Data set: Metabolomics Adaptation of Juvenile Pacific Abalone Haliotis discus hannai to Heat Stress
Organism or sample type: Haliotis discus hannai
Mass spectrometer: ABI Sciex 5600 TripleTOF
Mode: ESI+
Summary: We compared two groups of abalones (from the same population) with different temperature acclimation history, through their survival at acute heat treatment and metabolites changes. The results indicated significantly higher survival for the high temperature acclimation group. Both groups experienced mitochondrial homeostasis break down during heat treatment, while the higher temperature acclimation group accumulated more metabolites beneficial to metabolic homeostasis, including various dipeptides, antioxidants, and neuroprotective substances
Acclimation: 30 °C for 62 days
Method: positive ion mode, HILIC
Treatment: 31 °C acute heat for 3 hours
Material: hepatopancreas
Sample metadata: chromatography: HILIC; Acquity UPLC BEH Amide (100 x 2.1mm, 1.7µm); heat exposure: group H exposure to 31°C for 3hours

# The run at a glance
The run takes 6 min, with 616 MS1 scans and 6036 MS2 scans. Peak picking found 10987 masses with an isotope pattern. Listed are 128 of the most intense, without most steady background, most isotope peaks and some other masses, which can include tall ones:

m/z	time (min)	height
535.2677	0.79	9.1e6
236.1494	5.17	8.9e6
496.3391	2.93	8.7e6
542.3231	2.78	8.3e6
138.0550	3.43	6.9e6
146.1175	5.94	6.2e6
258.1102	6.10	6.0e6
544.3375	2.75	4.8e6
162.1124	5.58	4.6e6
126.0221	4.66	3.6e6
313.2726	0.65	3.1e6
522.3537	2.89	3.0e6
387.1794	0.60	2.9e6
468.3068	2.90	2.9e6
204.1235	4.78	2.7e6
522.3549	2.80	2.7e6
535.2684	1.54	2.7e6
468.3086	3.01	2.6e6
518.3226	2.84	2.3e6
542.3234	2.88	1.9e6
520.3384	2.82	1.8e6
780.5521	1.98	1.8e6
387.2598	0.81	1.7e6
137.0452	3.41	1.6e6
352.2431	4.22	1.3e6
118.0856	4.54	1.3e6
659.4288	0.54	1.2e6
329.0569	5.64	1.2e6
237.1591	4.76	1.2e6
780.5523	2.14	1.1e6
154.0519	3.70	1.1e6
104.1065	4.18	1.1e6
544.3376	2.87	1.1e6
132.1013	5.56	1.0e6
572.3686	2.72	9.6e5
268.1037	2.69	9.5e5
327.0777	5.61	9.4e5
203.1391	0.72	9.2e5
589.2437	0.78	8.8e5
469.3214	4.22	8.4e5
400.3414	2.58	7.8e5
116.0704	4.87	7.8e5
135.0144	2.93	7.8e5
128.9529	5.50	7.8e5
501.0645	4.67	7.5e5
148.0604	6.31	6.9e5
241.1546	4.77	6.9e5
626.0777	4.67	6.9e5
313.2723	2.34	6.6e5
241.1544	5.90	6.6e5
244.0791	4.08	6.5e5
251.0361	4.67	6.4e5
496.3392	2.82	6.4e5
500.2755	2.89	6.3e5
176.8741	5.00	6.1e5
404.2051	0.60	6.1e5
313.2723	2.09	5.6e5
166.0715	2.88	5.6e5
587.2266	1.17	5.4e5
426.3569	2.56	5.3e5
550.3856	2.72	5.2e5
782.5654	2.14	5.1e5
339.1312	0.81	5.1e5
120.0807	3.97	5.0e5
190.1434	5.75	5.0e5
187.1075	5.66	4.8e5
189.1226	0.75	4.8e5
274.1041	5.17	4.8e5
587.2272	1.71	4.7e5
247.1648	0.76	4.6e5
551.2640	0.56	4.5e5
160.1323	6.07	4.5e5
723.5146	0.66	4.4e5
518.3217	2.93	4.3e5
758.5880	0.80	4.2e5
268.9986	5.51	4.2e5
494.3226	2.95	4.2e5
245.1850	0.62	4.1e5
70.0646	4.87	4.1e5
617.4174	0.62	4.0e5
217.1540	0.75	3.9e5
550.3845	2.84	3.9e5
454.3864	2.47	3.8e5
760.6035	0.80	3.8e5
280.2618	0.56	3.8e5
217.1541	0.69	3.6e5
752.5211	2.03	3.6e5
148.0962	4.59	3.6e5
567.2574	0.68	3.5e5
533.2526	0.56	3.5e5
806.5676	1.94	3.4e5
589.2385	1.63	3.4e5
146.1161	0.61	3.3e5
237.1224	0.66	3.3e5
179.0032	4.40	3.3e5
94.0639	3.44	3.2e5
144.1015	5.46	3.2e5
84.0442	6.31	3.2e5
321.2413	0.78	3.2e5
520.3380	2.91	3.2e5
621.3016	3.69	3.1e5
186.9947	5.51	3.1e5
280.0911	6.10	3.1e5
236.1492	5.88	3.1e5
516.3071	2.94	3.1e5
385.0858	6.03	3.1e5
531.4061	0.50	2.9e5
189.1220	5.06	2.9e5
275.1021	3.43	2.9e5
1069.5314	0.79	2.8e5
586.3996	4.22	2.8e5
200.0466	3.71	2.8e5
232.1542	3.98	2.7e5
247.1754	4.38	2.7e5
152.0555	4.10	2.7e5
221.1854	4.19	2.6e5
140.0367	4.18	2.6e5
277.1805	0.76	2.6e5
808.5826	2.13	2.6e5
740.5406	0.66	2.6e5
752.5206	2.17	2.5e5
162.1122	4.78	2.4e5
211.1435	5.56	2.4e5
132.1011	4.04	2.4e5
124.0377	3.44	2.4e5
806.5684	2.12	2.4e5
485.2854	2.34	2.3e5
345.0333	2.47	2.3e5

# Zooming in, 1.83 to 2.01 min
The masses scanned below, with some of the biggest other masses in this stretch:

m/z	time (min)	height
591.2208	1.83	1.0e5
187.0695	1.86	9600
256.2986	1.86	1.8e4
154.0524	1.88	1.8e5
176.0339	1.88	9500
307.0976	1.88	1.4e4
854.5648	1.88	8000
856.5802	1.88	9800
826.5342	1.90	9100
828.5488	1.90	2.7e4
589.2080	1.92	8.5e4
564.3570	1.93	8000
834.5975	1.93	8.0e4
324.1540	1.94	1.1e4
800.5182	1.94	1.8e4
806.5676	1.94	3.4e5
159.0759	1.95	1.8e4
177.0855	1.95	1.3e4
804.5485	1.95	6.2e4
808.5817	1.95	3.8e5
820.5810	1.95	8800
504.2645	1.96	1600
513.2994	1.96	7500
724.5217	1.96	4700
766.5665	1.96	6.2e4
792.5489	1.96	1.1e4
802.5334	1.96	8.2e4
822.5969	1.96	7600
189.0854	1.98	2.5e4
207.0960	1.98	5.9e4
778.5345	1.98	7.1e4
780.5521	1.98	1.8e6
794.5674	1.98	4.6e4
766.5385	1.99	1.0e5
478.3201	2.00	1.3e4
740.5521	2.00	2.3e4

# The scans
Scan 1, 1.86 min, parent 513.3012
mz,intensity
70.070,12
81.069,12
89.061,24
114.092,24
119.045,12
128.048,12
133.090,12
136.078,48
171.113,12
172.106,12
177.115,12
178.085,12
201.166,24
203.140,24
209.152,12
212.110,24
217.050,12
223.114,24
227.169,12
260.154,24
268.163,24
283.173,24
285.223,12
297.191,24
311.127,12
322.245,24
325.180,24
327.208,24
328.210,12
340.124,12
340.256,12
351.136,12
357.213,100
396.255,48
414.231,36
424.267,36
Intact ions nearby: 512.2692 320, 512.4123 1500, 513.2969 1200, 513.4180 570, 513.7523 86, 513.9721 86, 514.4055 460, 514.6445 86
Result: Low-mass fragments fit 89.061 C4H9O2+. Possible markers: 89.061 (polyethylene glycol unit).

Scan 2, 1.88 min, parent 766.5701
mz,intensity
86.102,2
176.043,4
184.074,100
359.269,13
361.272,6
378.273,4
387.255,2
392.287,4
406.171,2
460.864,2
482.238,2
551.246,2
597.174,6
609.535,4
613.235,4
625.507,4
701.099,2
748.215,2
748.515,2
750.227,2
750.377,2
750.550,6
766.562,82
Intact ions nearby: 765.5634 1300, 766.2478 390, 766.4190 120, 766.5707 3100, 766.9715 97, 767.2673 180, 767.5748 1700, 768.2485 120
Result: ether phosphatidylcholine; PC O-36:5; C44H80NO7P; [M+H]+. Sum composition; the individual chains are not resolved.
Fragment ions: 750.550 = C43H77NO7P+ (CH4 lost) | 184.074 = C5H15NO4P+

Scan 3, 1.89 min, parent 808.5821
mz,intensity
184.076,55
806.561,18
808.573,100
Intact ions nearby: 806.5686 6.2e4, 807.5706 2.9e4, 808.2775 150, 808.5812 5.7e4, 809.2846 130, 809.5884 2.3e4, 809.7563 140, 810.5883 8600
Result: Best ion formula, uncertain: C46H81NO8P+. The selected precursor is its M+2 isotope peak. (p = 0.53)

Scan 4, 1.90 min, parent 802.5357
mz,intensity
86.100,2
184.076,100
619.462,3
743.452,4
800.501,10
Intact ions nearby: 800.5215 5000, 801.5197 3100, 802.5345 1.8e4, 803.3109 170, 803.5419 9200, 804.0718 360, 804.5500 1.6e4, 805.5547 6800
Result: Best ion formula, uncertain: C44H78NNaO8P+. (p = 0.88) Likely class: Glycerophospholipids. This ion alone may not settle the call.

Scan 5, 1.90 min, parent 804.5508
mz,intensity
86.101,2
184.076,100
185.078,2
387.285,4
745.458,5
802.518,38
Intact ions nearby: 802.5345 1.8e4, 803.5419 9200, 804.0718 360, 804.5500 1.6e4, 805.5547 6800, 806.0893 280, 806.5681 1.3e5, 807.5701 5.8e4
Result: Lipid: PC 38:7 (C46H78NO8P, [M+H]+). Only the total of carbons and double bonds is known.

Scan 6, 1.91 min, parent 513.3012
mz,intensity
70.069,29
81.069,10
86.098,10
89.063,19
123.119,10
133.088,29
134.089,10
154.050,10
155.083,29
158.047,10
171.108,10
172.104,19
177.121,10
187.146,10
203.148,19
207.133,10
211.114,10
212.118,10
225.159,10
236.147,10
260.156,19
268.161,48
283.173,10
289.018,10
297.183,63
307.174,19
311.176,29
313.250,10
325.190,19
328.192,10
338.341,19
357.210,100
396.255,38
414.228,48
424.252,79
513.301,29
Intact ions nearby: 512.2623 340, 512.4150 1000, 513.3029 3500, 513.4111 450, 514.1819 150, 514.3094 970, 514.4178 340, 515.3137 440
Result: Low-mass fragments fit 123.119 C9H15+, 86.098 C5H12N+.

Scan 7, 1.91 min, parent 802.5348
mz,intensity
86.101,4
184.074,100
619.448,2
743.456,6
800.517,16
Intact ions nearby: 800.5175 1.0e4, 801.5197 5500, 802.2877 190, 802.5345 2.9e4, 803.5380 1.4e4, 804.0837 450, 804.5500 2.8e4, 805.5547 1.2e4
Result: Best ion formula, uncertain: C44H78NNaO8P+. (p = 0.88) Likely class: Glycerophospholipids. This ion alone may not settle the call.

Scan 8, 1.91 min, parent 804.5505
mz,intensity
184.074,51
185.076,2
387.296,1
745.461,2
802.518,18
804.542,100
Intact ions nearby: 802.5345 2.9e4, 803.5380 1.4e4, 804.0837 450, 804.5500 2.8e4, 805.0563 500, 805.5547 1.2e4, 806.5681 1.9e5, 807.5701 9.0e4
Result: PC 38:7, C46H78NO8P, [M+H]+; phosphatidylcholine by its class-specific fragments.
Fragment ions: 184.074 = C5H15NO4P+

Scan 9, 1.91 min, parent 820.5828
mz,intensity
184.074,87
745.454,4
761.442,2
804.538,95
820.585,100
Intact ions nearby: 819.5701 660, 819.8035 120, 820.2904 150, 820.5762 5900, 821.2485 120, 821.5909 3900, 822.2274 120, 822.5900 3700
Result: Best ion formula, uncertain: C47H83NO8P+.

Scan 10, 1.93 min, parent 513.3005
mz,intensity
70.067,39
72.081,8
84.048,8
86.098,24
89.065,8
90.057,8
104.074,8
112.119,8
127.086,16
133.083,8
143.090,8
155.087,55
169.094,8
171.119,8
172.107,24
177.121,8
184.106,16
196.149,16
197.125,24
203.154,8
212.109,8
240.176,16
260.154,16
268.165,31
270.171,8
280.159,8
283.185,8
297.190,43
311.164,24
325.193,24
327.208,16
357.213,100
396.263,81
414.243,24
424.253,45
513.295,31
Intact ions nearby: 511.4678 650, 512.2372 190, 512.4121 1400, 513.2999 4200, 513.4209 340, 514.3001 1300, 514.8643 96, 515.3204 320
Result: Low-mass fragments fit 171.119 C13H15+, 86.098 C5H12N+, 72.081 C4H10N+, 70.067 C4H8N+. Possible markers: 86.098 (leucine or isoleucine immonium), 70.067 (proline immonium).

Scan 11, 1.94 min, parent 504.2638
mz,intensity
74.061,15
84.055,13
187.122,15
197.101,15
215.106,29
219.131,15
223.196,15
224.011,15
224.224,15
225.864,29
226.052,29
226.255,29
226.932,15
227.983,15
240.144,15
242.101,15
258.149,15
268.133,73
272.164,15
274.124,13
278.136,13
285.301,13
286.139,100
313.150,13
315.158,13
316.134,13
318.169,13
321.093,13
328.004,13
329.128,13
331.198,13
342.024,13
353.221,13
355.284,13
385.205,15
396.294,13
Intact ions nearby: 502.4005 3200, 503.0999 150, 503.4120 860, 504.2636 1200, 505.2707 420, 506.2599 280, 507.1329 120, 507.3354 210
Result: Low-mass fragments fit 74.061 C3H8NO+.

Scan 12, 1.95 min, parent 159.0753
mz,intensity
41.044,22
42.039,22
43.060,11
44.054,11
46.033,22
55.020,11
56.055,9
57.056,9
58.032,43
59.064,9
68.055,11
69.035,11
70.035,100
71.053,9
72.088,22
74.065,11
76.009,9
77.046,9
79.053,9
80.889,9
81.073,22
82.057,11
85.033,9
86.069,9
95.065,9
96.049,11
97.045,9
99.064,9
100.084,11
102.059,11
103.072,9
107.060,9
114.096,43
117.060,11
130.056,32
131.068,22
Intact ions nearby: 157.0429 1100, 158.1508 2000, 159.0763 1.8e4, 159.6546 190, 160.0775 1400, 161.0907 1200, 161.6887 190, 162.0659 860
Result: Not annotated.

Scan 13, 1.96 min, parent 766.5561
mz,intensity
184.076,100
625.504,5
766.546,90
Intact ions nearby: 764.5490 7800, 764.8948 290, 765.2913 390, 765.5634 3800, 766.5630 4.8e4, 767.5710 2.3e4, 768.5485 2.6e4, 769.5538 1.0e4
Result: Best ion formula, uncertain: C40H81NO10P+. (p = 0.85) Likely class: Glycerophospholipids.

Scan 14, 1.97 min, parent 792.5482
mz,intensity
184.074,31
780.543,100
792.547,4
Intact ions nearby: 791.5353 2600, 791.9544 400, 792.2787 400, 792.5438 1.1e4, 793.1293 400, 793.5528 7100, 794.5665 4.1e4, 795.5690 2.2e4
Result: Best ion formula, uncertain: C45H79NO8P+. Some main peaks are unassigned, so the spectrum may be mixed.

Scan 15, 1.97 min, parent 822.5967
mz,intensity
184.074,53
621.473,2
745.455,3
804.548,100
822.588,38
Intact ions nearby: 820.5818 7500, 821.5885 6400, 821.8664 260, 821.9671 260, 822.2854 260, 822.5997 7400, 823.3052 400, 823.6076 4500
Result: Best ion formula, uncertain: C47H85NO8P+. Some main peaks are unassigned, so the spectrum may be mixed.

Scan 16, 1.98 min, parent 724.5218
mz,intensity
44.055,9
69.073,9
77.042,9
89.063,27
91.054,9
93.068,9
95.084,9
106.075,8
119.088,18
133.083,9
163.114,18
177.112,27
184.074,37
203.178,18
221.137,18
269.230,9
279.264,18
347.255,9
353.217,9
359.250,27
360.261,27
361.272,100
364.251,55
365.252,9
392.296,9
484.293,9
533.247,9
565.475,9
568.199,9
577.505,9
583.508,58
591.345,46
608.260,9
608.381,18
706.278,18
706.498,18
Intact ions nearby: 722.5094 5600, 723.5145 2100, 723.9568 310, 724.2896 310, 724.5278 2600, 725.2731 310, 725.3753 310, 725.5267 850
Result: Best ion formula, uncertain: C41H75NO7P+.

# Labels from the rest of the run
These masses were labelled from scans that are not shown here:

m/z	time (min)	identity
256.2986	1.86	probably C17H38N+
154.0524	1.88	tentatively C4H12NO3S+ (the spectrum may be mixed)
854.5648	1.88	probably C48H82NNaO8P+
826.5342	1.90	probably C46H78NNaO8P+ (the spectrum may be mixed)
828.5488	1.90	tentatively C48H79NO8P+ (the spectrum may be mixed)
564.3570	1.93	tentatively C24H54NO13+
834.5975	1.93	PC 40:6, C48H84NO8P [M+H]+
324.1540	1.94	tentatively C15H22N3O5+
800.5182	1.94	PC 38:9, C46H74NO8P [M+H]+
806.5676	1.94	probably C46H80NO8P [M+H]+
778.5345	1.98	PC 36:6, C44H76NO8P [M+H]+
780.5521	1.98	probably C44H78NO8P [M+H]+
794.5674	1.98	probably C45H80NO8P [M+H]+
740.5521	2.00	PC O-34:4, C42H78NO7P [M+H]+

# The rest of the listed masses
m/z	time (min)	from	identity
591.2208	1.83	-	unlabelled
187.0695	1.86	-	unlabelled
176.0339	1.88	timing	probably [M+Na]+ of the molecule that gives 154.0524 (tentatively C4H11NO3S)
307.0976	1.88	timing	probably [2M+H]+ of the molecule that gives 154.0524 (tentatively C4H11NO3S)
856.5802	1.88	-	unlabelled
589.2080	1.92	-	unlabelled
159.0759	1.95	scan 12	unlabelled
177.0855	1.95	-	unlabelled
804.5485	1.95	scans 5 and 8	PC 38:7, C46H78NO8P [M+H]+
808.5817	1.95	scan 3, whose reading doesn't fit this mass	unlabelled
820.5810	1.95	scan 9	tentatively C47H83NO8P+
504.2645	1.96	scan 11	unlabelled
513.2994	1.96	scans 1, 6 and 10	unlabelled
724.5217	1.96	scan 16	tentatively C41H75NO7P+
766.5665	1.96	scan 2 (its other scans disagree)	PC O-36:5, C44H80NO7P [M+H]+
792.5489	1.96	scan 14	tentatively C45H79NO8P+ (the spectrum may be mixed)
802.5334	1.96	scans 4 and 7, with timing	probably [M+Na]+ of the molecule that gives 780.5521 (C44H78NO8P)
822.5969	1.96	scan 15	tentatively C47H85NO8P+ (the spectrum may be mixed)
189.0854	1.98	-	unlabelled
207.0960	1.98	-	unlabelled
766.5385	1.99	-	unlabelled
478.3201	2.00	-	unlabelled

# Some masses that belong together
- At 1.88 min, 3 masses probably come from one molecule, C4H11NO3S: 154.0524 [M+H]+, 176.0339 [M+Na]+ and 307.0976 [2M+H]+.
- At 1.98 min, 2 masses probably come from one molecule, C44H78NO8P: 780.5521 [M+H]+ and 802.5334 [M+Na]+.